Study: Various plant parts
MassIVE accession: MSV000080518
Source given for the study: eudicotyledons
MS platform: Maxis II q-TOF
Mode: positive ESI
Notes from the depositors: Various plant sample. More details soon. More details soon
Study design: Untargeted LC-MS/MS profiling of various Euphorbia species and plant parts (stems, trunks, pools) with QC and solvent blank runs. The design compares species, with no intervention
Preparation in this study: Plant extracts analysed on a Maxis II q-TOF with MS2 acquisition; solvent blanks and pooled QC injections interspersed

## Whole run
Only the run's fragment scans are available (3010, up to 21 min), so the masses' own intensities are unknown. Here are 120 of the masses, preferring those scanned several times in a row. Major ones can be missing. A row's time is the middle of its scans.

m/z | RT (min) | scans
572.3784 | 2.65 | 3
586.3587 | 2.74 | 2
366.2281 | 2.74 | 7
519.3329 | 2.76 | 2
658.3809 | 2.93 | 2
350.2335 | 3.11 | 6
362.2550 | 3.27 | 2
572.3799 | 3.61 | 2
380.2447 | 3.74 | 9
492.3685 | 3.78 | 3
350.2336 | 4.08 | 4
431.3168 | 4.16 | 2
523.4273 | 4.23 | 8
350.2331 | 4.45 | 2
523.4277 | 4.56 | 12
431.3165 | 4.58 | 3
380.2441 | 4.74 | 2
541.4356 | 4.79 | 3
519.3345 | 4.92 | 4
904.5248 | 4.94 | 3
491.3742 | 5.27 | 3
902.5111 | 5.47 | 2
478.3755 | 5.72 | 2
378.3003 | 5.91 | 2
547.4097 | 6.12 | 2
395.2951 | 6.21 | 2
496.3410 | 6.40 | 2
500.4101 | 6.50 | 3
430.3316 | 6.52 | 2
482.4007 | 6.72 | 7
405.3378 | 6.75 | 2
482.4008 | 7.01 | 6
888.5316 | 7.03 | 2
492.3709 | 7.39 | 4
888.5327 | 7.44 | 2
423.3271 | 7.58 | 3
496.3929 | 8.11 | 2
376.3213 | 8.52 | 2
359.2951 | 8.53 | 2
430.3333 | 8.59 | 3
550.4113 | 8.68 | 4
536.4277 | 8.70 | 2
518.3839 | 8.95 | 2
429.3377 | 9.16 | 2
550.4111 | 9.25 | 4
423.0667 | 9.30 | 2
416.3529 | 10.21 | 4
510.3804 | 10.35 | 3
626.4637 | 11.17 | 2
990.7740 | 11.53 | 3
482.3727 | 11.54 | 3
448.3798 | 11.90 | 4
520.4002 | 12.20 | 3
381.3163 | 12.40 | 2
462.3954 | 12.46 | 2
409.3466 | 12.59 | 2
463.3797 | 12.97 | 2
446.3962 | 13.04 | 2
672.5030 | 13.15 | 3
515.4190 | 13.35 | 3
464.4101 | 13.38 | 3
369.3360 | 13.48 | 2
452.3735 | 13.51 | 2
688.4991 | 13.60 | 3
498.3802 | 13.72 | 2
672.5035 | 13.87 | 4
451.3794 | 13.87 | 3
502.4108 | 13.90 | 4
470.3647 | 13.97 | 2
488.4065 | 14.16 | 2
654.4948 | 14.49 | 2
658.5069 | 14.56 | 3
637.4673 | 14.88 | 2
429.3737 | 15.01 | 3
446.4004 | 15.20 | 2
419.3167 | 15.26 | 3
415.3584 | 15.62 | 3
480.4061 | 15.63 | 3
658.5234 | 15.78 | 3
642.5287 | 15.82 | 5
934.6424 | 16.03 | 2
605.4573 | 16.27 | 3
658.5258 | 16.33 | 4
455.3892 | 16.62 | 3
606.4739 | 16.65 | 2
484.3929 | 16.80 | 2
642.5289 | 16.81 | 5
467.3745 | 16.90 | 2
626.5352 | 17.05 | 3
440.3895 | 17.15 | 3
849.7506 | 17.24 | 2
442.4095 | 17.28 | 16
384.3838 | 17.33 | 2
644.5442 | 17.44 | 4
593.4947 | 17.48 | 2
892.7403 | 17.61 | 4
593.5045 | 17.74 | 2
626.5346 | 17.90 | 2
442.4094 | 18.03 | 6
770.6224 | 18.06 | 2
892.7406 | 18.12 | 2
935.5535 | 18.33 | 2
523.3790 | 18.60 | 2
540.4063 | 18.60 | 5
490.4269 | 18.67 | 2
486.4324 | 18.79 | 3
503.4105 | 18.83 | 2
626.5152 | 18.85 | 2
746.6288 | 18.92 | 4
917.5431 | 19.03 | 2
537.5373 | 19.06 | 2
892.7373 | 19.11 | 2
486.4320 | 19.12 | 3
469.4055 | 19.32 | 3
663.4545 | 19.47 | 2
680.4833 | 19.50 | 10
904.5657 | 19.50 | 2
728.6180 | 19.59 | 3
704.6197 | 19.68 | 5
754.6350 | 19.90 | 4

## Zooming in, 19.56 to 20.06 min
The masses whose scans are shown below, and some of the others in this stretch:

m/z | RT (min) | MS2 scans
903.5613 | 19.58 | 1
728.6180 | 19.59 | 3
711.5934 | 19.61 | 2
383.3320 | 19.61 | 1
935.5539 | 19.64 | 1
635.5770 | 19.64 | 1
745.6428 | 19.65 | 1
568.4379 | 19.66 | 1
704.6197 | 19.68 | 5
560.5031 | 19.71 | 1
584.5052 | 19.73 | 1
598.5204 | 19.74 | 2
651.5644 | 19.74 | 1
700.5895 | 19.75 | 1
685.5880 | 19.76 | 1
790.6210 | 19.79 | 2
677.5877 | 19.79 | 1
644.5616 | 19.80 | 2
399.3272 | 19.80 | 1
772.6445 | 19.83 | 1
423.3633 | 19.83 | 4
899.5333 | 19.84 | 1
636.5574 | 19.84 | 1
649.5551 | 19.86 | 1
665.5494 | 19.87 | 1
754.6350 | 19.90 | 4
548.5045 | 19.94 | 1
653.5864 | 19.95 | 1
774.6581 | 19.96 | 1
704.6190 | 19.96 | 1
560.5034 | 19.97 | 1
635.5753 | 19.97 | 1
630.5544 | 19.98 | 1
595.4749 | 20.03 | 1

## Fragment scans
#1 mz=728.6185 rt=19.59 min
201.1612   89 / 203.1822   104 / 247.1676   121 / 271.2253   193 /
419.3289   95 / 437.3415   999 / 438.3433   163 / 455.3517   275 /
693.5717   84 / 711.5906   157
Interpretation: C46H82NO5+; most likely C46H78O5 as [M+NH4]+. No structure assigned. Some main peaks are unassigned, so the spectrum may be mixed.

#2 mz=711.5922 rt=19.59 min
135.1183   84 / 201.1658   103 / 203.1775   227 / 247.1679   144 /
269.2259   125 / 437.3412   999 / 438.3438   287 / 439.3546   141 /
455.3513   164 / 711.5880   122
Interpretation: Appears at about the same time as scan 1, and the two masses fit one molecule, C46H78O5, as [M+NH4]+ there and [M+H]+ here. So this ion is probably C46H79O5+.
Annotated peaks: 711.5880 C46H79O5+ precursor | 455.3513 C30H47O3+ | 439.3546 C30H47O2+ | 437.3412 C30H45O2+ | 269.2259 C20H29+ | 247.1679 C16H23O2+

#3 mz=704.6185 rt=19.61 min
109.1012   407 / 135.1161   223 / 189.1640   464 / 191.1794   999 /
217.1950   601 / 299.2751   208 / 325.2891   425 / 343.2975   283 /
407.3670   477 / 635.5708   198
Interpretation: C44H82NO5+; most likely C44H78O5 as [M+NH4]+. No structure assigned. Estimated probability 0.95.
Annotated peaks: 325.2891 C24H37+ | 217.1950 C16H25+ | 191.1794 C14H23+ | 189.1640 C14H21+ | 109.1012 C8H13+

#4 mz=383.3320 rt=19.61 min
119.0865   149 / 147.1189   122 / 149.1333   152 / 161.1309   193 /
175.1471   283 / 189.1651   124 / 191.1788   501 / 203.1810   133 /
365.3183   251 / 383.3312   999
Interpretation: Ion formula probably C27H43O+. May be an in-source fragment. Estimated probability 0.52.
Annotated peaks: 383.3312 C27H43O+ precursor | 365.3183 C27H41+ | 191.1788 C14H23+

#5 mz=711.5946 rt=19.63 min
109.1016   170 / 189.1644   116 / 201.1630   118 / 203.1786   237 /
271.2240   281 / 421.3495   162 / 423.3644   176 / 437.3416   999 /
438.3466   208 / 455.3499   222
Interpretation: Elutes with scan 1, and together they fit one molecule, C46H78O5, as [M+NH4]+ there and [M+H]+ here. So this ion is probably C46H79O5+.
Annotated peaks: 455.3499 C30H47O3+ | 437.3416 C30H45O2+ | 423.3644 C30H47O+ | 203.1786 C15H23+ | 201.1630 C15H21+ | 189.1644 C14H21+ | 109.1016 C8H13+

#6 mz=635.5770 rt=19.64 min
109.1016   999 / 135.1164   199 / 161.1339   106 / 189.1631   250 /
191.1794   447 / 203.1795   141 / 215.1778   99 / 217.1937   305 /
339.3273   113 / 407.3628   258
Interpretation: C44H75O2+; most likely C44H74O2 as [M+H]+. No structure assigned. Estimated probability 0.77. Likely class: Prenol lipids.
Annotated peaks: 339.3273 C22H43O2+ | 203.1795 C15H23+ | 191.1794 C14H23+ | 189.1631 C14H21+ | 109.1016 C8H13+

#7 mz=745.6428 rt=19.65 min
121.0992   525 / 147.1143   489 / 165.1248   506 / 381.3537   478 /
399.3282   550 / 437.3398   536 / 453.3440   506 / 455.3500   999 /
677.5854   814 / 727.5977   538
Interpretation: No confident formula. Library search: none.

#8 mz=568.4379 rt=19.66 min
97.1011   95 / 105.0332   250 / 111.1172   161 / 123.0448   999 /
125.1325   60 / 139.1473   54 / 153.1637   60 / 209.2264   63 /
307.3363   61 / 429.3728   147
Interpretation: C36H58NO4+; most likely C36H54O4 as [M+NH4]+. No structure assigned. Estimated probability 0.90.
Annotated peaks: 429.3728 C29H49O2+ | 307.3363 C22H43+ | 209.2264 C15H29+ | 153.1637 C11H21+ | 139.1473 C10H19+ | 125.1325 C9H17+ | 123.0448 C7H7O2+ | 111.1172 C8H15+ | 105.0332 C7H5O+ | 97.1011 C7H13+

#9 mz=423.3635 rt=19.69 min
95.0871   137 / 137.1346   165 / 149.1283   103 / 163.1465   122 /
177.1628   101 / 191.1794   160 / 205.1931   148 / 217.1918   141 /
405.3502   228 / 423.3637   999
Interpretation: Ion formula probably C30H47O+.

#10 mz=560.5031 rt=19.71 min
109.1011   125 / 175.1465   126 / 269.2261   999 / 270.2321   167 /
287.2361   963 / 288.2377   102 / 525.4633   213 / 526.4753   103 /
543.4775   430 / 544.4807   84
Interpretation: C36H66NO3+; most likely C36H62O3 as [M+NH4]+. No structure assigned. Estimated probability 0.92.
Annotated peaks: 543.4775 C36H63O3+ | 526.4753 C36H62O2+• | 287.2361 C20H31O+ | 269.2261 C20H29+ | 109.1011 C8H13+

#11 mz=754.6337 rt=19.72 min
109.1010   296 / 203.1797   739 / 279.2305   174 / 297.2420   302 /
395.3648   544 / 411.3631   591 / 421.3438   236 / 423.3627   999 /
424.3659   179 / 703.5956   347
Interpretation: Ion formula probably C48H84NO5+. Estimated probability 0.81.
Possible structures for C48H80O5 [M+NH4]+ (probability): CCC1OC(OC2C(OC3CCC4(C)C(CCC5(C)C4CC=C4C6CC(C)(C)CCC6(C(C)=O)CCC45C)C3C)OC(C)C(C)C2C)C(C)C(C)C1C, p=15% | CCC1OC(OC2C(C)COC(OC3CCC4(C)C(CCC5(C)C4CC=C4C6CC(C)(C)CCC6(C(C)=O)CCC45C)C3(C)C)C2C)C(C)C(C)C1C, p=6% | none of these, p=79%
Annotated peaks: 423.3627 C30H47O+ | 411.3631 C29H47O+ | 297.2420 C18H33O3+ | 279.2305 C18H31O2+ | 203.1797 C15H23+ | 109.1010 C8H13+

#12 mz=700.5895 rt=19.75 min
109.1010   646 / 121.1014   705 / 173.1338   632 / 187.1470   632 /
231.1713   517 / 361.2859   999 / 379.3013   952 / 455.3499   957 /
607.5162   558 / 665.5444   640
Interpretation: Ion formula probably C44H78NO5+.

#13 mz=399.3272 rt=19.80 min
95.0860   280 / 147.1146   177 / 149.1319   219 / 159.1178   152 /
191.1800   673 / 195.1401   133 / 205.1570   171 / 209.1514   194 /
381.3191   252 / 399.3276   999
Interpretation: Ion formula probably C27H43O2+.

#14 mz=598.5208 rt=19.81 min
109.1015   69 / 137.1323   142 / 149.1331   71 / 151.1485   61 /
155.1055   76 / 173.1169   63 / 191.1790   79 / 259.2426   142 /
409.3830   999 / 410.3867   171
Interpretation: C39H68NO3+; most likely C39H64O3 as [M+NH4]+. No structure assigned. Estimated probability 0.87.
Annotated peaks: 409.3830 C30H49+ | 259.2426 C19H31+ | 191.1790 C14H23+ | 173.1169 C9H17O3+ | 151.1485 C11H19+ | 137.1323 C10H17+ | 109.1015 C8H13+

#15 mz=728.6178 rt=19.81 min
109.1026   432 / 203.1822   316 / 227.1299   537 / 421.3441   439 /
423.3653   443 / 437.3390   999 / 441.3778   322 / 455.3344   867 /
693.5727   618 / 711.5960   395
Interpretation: No confident formula. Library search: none.

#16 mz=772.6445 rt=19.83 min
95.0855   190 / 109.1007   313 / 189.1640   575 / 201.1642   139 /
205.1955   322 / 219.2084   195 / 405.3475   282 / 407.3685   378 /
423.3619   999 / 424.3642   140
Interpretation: Ion formula probably C48H86NO6+. Estimated probability 0.82.
Annotated peaks: 423.3619 C30H47O+ | 407.3685 C30H47+ | 205.1955 C15H25+ | 201.1642 C15H21+ | 189.1640 C14H21+ | 109.1007 C8H13+ | 95.0855 C7H11+

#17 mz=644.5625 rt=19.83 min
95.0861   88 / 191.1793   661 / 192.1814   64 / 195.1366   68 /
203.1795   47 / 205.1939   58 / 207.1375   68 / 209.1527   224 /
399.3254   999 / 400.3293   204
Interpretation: C41H74NO4+; most likely C41H70O4 as [M+NH4]+. No structure assigned. Estimated probability 0.82.
Annotated peaks: 399.3254 C27H43O2+ | 209.1527 C13H21O2+ | 207.1375 C13H19O2+ | 205.1939 C15H25+ | 203.1795 C15H23+ | 191.1793 C14H23+ | 95.0861 C7H11+

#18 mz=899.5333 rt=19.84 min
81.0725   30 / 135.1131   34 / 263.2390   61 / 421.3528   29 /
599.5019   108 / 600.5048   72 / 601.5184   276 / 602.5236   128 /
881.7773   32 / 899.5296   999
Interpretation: No confident formula. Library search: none.

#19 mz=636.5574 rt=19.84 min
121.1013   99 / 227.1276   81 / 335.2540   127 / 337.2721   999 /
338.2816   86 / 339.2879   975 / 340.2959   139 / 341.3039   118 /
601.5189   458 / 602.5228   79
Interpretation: Fragments are those of a diacylglycerol. Mass fits DG 18:1_18:2, C39H70O5, as [M+NH4]+.
Annotated peaks: 601.5189 C39H69O4+ | 341.3039 C21H41O3+ | 339.2879 C21H39O3+ | 337.2721 C21H37O3+ | 227.1276 C12H19O4+

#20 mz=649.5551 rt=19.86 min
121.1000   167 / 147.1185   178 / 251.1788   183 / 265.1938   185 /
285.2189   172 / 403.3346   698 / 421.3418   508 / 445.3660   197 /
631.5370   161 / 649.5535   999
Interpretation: No confident formula. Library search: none.

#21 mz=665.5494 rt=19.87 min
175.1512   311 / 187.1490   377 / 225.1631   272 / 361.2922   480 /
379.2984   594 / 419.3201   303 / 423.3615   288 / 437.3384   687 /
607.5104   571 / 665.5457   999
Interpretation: No confident formula. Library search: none.

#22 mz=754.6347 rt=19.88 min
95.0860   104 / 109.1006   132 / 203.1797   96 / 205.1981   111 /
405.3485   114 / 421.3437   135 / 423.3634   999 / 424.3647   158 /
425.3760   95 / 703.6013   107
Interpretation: C48H84NO5+; most likely C48H80O5 as [M+NH4]+. No structure assigned. Estimated probability 0.81.
Annotated peaks: 425.3760 C30H49O+ | 423.3634 C30H47O+ | 203.1797 C15H23+ | 109.1006 C8H13+ | 95.0860 C7H11+

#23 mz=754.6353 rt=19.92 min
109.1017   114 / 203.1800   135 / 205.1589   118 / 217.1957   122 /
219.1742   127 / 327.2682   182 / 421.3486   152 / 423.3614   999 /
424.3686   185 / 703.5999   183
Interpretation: C48H84NO5+; most likely C48H80O5 as [M+NH4]+. No structure assigned. Estimated probability 0.83.
Annotated peaks: 424.3686 C30H48O+• | 423.3614 C30H47O+ | 421.3486 C30H45O+ | 327.2682 C23H35O+ | 219.1742 C15H23O+ | 217.1957 C16H25+ | 205.1589 C14H21O+ | 203.1800 C15H23+ | 109.1017 C8H13+

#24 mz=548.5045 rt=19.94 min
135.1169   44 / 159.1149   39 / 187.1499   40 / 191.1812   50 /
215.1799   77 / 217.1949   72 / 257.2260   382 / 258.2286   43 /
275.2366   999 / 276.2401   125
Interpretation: C35H66NO3+; most likely C35H62O3 as [M+NH4]+. No structure assigned. Estimated probability 0.94.
Annotated peaks: 275.2366 C19H31O+ | 257.2260 C19H29+ | 217.1949 C16H25+ | 215.1799 C16H23+

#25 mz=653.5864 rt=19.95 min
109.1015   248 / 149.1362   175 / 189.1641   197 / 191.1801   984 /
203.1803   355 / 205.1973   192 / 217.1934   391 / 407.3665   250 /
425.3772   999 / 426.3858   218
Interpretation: C44H77O3+; most likely C44H76O3 as [M+H]+. No structure assigned. Estimated probability 0.78.
Possible structures for C44H76O3 [M+H]+ (probability): Faradiol 3-myristate, CCCCCCCCCCCCCC(=O)OC1CCC2(C)C(CCC3(C)C2CCC2C4C(C)C(C)=CCC4(C)C(O)CC23C)C1(C)C, p=20% | Maniladiol-3-o-myristate, CCCCCCCCCCCCCC(=O)OC1CCC2(C)C(CCC3(C)C2CC=C2C4CC(C)(C)CCC4(C)C(O)CC23C)C1(C)C, p=5% | C=C(C)C1CCC2(CO)CCC3(C)C(CCC4C5(C)CCC(OC(=O)CCCCCCCCCCCCC)C(C)(C)C5CCC43C)C12, p=3% | none of these, p=72%
Annotated peaks: 426.3858 C30H50O+• | 425.3772 C30H49O+ | 407.3665 C30H47+ | 203.1803 C15H23+ | 191.1801 C14H23+ | 189.1641 C14H21+ | 109.1015 C8H13+

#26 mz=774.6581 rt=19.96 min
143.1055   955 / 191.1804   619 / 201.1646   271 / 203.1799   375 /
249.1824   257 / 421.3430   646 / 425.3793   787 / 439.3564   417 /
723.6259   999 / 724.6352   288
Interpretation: No confident formula. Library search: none.

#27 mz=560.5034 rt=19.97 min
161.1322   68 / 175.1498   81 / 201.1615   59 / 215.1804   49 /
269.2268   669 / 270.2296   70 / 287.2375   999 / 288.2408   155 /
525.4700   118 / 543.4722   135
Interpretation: Ion formula probably C34H67NNaO3+. Another ion of the same compound would help confirm this. Estimated probability 0.65.
Annotated peaks: 543.4722 C34H64NaO3+ | 287.2375 C20H31O+ | 269.2268 C20H29+ | 215.1804 C16H23+

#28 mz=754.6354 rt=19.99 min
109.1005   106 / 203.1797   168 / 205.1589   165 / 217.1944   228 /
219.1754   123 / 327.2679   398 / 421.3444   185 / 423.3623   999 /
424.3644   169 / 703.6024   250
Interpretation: C48H84NO5+; most likely C48H80O5 as [M+NH4]+. No structure assigned. Estimated probability 0.82.
Annotated peaks: 423.3623 C30H47O+ | 421.3444 C30H45O+ | 327.2679 C23H35O+ | 219.1754 C15H23O+ | 217.1944 C16H25+ | 205.1589 C14H21O+ | 203.1797 C15H23+ | 109.1005 C8H13+

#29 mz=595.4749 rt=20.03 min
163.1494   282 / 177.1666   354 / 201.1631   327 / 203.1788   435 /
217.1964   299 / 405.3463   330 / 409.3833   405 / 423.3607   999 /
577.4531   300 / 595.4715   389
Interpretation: No confident formula. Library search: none.

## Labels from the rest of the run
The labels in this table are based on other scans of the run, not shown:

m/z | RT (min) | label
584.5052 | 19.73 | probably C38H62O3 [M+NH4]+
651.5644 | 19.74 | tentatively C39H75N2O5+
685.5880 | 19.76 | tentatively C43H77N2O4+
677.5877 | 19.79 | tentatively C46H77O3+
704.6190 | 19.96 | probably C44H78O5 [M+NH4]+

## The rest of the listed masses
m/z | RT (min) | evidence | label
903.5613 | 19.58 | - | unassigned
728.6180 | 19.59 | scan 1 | probably C46H78O5 [M+NH4]+ (the spectrum may be mixed)
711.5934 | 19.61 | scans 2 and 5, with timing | probably [M+H]+ of the molecule that gives 728.6180 (C46H78O5)
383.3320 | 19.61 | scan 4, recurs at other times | tentatively C27H43O+ (perhaps background, or a peak's tail)
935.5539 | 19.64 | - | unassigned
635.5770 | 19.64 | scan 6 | probably C44H74O2 [M+H]+
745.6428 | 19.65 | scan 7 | unassigned
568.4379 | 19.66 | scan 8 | probably C36H54O4 [M+NH4]+
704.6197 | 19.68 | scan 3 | probably C44H78O5 [M+NH4]+
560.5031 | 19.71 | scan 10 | probably C36H62O3 [M+NH4]+
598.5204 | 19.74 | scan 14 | probably C39H64O3 [M+NH4]+
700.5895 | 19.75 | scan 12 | tentatively C44H78NO5+
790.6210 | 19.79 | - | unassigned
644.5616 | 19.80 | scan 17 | probably C41H70O4 [M+NH4]+
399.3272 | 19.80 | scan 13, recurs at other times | tentatively C27H43O2+ (perhaps background, or a peak's tail)
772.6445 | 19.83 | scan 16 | tentatively C48H86NO6+
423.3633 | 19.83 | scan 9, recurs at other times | tentatively C30H47O+ (perhaps background, or a peak's tail)
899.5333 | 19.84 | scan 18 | unassigned
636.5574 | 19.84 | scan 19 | DG 18:1_18:2, C39H70O5 [M+NH4]+
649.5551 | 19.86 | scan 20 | unassigned
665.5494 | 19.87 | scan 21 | unassigned
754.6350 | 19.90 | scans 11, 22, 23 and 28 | probably C48H80O5 [M+NH4]+
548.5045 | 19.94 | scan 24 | probably C35H62O3 [M+NH4]+
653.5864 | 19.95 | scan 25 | probably C44H76O3 [M+H]+
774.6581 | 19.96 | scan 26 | unassigned
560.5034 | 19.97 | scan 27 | tentatively C34H67NNaO3+
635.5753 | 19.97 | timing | probably [M+H-H2O]+ of the molecule that gives 653.5864 (C44H76O3)
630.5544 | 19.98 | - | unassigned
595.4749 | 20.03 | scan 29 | unassigned

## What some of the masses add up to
- At 19.59 min, 2 masses probably come from one molecule, C46H78O5: 728.6180 [M+NH4]+ and 711.5934 [M+H]+.
- At 19.95 min, 2 masses probably come from one molecule, C44H76O3: 653.5864 [M+H]+ and 635.5753 [M+H-H2O]+.